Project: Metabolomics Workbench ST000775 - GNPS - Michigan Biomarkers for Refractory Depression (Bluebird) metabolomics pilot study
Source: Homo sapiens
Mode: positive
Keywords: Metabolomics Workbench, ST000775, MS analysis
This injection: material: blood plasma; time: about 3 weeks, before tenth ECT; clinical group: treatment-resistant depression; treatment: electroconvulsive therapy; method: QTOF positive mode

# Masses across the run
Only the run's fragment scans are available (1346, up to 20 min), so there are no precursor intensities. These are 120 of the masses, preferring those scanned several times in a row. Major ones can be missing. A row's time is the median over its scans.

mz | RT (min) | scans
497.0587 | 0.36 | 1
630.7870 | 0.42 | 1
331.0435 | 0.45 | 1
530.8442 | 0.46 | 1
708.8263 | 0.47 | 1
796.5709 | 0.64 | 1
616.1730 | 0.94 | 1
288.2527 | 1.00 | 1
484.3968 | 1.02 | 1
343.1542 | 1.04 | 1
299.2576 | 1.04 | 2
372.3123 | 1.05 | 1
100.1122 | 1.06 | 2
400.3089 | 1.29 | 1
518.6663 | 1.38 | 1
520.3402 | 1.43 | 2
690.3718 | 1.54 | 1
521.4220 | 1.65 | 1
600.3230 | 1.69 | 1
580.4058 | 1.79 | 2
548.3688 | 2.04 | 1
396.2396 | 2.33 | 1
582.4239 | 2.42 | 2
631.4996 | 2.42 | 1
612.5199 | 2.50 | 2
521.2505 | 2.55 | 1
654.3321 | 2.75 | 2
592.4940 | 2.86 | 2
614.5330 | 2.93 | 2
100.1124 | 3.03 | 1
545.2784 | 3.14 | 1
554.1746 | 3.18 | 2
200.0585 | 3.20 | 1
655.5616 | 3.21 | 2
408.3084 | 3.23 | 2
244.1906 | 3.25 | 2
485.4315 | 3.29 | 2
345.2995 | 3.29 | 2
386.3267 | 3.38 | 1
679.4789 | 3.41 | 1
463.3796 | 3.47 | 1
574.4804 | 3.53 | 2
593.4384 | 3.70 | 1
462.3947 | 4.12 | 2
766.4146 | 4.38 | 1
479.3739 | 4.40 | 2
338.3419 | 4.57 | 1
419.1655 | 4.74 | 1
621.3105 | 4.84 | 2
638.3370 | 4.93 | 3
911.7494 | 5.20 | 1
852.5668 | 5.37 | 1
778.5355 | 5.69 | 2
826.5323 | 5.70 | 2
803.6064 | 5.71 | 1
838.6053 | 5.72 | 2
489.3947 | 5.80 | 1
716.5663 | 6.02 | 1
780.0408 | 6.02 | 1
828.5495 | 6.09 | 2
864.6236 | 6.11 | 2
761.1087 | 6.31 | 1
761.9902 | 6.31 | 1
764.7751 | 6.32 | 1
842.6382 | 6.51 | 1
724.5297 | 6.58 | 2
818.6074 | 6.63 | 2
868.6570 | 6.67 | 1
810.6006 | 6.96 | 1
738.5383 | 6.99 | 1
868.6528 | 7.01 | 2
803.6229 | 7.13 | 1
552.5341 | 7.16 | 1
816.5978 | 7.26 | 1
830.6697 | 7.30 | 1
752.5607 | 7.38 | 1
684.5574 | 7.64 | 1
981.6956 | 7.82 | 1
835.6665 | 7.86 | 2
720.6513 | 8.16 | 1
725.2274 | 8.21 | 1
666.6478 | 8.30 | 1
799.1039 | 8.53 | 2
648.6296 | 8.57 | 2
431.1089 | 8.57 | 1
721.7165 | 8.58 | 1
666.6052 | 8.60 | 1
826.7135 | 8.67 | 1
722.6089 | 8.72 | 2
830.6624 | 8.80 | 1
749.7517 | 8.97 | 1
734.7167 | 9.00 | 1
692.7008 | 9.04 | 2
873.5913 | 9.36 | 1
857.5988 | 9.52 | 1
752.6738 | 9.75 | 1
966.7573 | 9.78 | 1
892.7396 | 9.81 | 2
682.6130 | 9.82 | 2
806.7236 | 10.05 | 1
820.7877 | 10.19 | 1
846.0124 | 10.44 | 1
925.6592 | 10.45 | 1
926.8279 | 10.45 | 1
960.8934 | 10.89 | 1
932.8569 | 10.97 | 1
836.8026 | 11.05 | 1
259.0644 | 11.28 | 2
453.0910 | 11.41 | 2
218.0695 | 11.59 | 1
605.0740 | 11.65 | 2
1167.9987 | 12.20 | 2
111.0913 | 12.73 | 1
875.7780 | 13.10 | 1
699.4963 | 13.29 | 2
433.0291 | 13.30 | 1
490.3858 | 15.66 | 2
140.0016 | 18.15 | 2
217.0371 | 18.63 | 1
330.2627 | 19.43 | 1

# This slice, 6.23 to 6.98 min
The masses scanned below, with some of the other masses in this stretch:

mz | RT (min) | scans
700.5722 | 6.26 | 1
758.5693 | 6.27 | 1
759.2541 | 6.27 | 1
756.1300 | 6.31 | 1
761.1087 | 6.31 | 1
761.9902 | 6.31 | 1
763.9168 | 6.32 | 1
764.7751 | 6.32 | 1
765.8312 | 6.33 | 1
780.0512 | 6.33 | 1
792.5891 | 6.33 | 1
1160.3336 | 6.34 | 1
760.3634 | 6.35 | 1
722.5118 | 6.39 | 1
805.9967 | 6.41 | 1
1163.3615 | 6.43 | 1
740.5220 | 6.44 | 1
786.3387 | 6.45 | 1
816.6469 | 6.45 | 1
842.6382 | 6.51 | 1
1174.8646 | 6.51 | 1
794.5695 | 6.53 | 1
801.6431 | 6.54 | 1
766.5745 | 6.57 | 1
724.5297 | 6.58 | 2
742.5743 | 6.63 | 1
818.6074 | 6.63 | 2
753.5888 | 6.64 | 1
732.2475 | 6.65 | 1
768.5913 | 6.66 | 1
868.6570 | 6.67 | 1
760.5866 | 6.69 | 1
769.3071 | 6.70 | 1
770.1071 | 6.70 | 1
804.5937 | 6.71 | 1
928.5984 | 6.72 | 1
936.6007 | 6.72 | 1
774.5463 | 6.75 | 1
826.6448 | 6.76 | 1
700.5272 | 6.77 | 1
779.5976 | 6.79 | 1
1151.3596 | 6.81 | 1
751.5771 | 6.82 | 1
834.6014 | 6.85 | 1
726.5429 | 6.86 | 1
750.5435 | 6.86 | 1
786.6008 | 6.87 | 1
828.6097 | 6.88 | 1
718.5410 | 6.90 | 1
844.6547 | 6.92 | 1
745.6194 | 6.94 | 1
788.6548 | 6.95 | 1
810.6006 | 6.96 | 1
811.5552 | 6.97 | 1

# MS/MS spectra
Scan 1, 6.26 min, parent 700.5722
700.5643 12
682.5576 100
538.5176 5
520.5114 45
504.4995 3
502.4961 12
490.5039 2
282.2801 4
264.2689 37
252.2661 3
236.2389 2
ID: HexCer 18:1;O2/16:0, C40H77NO8, [M+H]+; hexosylceramide by its class-specific fragments.
Peak formulas, by exact mass: 264.2689 = C18H34N+; 282.2801 = C18H36NO+; 520.5114 = C34H66NO2+

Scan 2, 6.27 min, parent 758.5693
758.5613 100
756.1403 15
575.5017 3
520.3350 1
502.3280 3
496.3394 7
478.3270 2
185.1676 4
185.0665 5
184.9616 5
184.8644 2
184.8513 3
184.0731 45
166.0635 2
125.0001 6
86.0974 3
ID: phosphatidylcholine; PC 34:2; C42H80NO8P; [M+H]+.
Peak formulas, by exact mass: 86.0974 = C5H12N+; 125.0001 = C2H6O4P+; 184.0731 = C5H15NO4P+; 496.3394 = C24H51NO7P+; 502.3280 = C26H49NO6P+

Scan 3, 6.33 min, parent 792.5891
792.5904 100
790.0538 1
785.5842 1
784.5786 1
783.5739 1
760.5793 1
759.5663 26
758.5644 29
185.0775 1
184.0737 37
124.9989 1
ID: [M+H]+ of PC O-38:6, C46H82NO7P (rule-based lipid annotation).
Peak formulas, by exact mass: 184.0737 = C5H15NO4P+; 758.5644 = C46H79O6P+•; 792.5904 = C46H83NO7P+ (precursor)

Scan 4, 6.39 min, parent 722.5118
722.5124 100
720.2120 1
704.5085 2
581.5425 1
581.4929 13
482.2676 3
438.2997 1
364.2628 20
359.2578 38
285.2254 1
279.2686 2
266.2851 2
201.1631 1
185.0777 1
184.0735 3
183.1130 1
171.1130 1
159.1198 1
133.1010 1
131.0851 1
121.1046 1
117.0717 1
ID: Ion formula C41H73NO7P+; adduct and structure open. Likely class: Glycerophospholipids.
Peak formulas, by exact mass: 184.0735 = C5H15NO4P+; 266.2851 = C18H36N+; 279.2686 = C19H35O+; 359.2578 = C23H35O3+; 482.2676 = C25H41NO6P+; 722.5124 = C41H73NO7P+ (precursor)

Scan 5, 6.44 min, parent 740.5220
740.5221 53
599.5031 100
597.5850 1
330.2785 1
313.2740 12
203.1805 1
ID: phosphatidylethanolamine; PE 36:4; C41H74NO8P; [M+H]+.
Peak formulas, by exact mass: 313.2740 = C19H37O3+; 599.5031 = C39H67O4+; 740.5221 = C41H75NO8P+ (precursor)

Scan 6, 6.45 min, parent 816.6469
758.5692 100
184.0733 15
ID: Ion C46H91NO8P+, likely [M+H]+ of C46H90NO8P; structure open. Likely class: Glycerophospholipids.
Peak formulas, by exact mass: 184.0733 = C5H15NO4P+; 758.5692 = C42H81NO8P+

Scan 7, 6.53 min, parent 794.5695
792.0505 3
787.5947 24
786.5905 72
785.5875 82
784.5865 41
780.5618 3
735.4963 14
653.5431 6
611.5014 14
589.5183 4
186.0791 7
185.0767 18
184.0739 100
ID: Ion formula C45H81NO8P+; adduct and structure open.

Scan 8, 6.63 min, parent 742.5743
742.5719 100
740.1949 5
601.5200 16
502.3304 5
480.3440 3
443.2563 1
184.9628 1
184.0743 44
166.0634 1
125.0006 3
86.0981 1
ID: [M+H]+ of PC O-34:3, C42H80NO7P (rule-based lipid annotation).
Peak formulas, by exact mass: 125.0006 = C2H6O4P+; 184.0743 = C5H15NO4P+; 480.3440 = C24H51NO6P+; 502.3304 = C26H49NO6P+; 601.5200 = C39H69O4+; 742.5719 = C42H81NO7P+ (precursor)

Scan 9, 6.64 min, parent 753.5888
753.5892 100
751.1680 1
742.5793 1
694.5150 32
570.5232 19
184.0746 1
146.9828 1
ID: Probably SM 36:1;O2, C41H83N2O6P, as [M+Na]+.
Peak formulas, by exact mass: 694.5150 = C38H74NNaO6P+; 753.5892 = C41H83N2NaO6P+ (precursor)

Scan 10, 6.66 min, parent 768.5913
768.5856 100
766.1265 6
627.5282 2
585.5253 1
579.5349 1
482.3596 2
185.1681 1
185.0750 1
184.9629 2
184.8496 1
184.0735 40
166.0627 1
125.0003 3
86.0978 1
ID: ether phosphatidylcholine; PC O-36:4; C44H82NO7P; [M+H]+.
Peak formulas, by exact mass: 125.0003 = C2H6O4P+; 184.0735 = C5H15NO4P+; 482.3596 = C24H53NO6P+; 768.5856 = C44H83NO7P+ (precursor)

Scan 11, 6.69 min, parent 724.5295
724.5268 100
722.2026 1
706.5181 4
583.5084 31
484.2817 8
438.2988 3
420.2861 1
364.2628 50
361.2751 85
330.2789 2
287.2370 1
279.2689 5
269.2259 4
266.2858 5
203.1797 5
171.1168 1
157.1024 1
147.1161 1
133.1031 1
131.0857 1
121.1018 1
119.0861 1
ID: A weak lead: PE O-36:5, C41H74NO7P, [M+H]+.
Peak formulas, by exact mass: 203.1797 = C15H23+; 266.2858 = C18H36N+; 269.2259 = C20H29+; 279.2689 = C19H35O+; 361.2751 = C23H37O3+; 484.2817 = C25H43NO6P+; 583.5084 = C39H67O3+; 706.5181 = C41H73NO6P+; 724.5268 = C41H75NO7P+ (precursor)

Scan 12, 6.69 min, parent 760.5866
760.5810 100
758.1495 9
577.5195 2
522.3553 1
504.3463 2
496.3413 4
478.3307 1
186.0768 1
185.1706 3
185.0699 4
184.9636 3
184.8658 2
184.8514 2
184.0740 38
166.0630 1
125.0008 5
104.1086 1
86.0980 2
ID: phosphatidylcholine; PC 34:1; C42H82NO8P; [M+H]+.
Peak formulas, by exact mass: 125.0008 = C2H6O4P+; 184.0740 = C5H15NO4P+; 185.0699 = C8H11NO4+•; 496.3413 = C24H51NO7P+; 504.3463 = C26H51NO6P+; 577.5195 = C37H69O4+; 760.5810 = C42H83NO8P+ (precursor)

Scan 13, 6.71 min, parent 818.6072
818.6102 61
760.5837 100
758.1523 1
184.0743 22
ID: Probably PC O-40:7, C48H84NO7P, as [M+H]+.
Peak formulas, by exact mass: 184.0743 = C5H15NO4P+; 760.5837 = C46H81O6P+•; 818.6102 = C48H85NO7P+ (precursor)

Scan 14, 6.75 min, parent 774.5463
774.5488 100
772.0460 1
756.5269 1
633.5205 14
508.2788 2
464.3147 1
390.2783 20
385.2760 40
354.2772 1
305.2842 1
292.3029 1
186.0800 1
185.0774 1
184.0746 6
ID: Ion formula C45H77NO7P+; adduct and structure open. Likely class: Glycerophospholipids.
Peak formulas, by exact mass: 184.0746 = C5H15NO4P+; 385.2760 = C25H37O3+; 774.5488 = C45H77NO7P+ (precursor)

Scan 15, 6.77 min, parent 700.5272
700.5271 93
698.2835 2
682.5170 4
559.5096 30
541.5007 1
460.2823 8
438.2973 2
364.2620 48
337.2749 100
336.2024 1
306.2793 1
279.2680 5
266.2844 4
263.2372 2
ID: A weak lead: PE O-34:3, C39H74NO7P, [M+H]+.
Peak formulas, by exact mass: 266.2844 = C18H36N+; 279.2680 = C19H35O+; 337.2749 = C21H37O3+; 364.2620 = C18H39NO4P+; 460.2823 = C23H43NO6P+; 559.5096 = C37H67O3+; 700.5271 = C39H75NO7P+ (precursor)

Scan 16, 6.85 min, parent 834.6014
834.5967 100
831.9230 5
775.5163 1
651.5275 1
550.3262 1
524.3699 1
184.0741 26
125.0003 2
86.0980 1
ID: Lipid: PC 40:6 (C48H84NO8P, [M+H]+).
Peak formulas, by exact mass: 125.0003 = C2H6O4P+; 184.0741 = C5H15NO4P+; 524.3699 = C26H55NO7P+; 834.5967 = C48H85NO8P+ (precursor)

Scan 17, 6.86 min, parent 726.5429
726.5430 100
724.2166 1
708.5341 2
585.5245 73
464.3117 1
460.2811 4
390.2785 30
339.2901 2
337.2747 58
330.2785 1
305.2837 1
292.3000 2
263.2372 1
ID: Lipid PE O-36:4 (C41H76NO7P, [M+H]+); chains and positions are not fixed.
Peak formulas, by exact mass: 337.2747 = C21H37O3+; 460.2811 = C23H43NO6P+; 585.5245 = C39H69O3+; 726.5430 = C41H77NO7P+ (precursor)

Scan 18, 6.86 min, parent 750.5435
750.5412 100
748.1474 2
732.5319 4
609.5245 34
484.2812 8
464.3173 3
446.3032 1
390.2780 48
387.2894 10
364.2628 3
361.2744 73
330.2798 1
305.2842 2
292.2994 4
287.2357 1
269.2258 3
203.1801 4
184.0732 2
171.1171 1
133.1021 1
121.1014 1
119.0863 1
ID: Ion C43H77NO7P+, likely [M+H]+ of C43H76NO7P; structure open. Likely class: Glycerophospholipids.
Peak formulas, by exact mass: 203.1801 = C15H23+; 269.2258 = C20H29+; 292.2994 = C20H38N+; 361.2744 = C23H37O3+; 387.2894 = C25H39O3+; 390.2780 = C20H41NO4P+; 484.2812 = C25H43NO6P+; 732.5319 = C43H75NO6P+; 750.5412 = C43H77NO7P+ (precursor)

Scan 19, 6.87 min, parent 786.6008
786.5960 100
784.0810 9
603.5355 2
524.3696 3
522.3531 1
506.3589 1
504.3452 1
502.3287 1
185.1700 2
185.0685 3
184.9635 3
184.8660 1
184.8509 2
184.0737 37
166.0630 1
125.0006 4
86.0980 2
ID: Level 3: PC 36:2 | C44H84NO8P | [M+H]+. Only the total of carbons and double bonds is known.
Peak formulas, by exact mass: 125.0006 = C2H6O4P+; 184.0737 = C5H15NO4P+; 603.5355 = C39H71O4+; 786.5960 = C44H85NO8P+ (precursor)

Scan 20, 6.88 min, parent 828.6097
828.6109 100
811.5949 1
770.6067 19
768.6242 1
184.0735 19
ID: A weak lead: PC 38:3;O, C46H86NO9P, [M+H]+.
Peak formulas, by exact mass: 184.0735 = C5H15NO4P+; 770.6067 = C44H85NO7P+; 828.6109 = C46H87NO9P+ (precursor)

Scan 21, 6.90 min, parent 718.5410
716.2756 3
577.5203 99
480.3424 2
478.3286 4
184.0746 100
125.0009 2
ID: Ion formula C39H77NO8P+; adduct and structure open.
Peak formulas, by exact mass: 184.0746 = C5H15NO4P+; 577.5203 = C37H69O4+

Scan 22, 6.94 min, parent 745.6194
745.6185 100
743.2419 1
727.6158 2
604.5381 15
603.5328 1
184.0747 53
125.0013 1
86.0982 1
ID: Fragments are those of a sphingomyelin. Mass fits SM 37:1;O2, C42H85N2O6P, as [M+H]+.
Peak formulas, by exact mass: 184.0747 = C5H15NO4P+; 727.6158 = C42H84N2O5P+; 745.6185 = C42H86N2O6P+ (precursor)

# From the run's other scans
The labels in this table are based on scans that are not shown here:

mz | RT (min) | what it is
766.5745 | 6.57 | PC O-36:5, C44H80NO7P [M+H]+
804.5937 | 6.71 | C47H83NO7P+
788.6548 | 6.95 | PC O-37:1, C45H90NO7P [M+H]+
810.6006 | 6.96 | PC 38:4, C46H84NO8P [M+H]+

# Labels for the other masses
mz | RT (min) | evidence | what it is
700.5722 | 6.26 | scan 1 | HexCer 18:1;O2/16:0, C40H77NO8 [M+H]+
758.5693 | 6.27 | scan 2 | PC 34:2, C42H80NO8P [M+H]+
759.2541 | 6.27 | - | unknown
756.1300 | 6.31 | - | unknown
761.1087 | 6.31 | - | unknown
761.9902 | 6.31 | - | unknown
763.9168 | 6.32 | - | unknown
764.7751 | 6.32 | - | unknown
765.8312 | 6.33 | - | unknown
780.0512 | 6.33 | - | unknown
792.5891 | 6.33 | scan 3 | PC O-38:6, C46H82NO7P [M+H]+
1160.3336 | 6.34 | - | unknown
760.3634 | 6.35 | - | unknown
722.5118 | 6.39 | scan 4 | C41H73NO7P+
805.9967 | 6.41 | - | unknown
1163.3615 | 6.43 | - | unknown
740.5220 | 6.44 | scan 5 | PE 36:4, C41H74NO8P [M+H]+
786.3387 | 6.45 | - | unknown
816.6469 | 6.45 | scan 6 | probably C46H90NO8P [M+H]+
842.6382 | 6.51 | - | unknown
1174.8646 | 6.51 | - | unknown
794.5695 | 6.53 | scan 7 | probably C45H81NO8P+
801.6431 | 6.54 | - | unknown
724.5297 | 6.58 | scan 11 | tentatively PE O-36:5, C41H74NO7P [M+H]+
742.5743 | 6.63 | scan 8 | PC O-34:3, C42H80NO7P [M+H]+
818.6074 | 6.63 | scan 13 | likely PC O-40:7, C48H84NO7P [M+H]+
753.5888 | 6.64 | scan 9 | likely SM 36:1;O2, C41H83N2O6P [M+Na]+
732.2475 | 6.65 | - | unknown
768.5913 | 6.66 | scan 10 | PC O-36:4, C44H82NO7P [M+H]+
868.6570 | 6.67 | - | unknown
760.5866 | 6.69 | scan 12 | PC 34:1, C42H82NO8P [M+H]+
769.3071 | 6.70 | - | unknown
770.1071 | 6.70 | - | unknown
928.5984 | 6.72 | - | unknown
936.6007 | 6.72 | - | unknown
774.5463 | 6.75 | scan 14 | C45H77NO7P+
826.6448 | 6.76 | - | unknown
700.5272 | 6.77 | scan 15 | tentatively PE O-34:3, C39H74NO7P [M+H]+
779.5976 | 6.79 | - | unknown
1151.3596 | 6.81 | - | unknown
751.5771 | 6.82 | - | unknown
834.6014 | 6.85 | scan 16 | PC 40:6, C48H84NO8P [M+H]+
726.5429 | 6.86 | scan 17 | PE O-36:4, C41H76NO7P [M+H]+
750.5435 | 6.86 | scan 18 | probably C43H76NO7P [M+H]+
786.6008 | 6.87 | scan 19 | PC 36:2, C44H84NO8P [M+H]+
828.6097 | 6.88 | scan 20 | tentatively PC 38:3;O, C46H86NO9P [M+H]+
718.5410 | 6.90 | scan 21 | C39H77NO8P+
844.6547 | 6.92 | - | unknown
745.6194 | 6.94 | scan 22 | SM 37:1;O2, C42H85N2O6P [M+H]+
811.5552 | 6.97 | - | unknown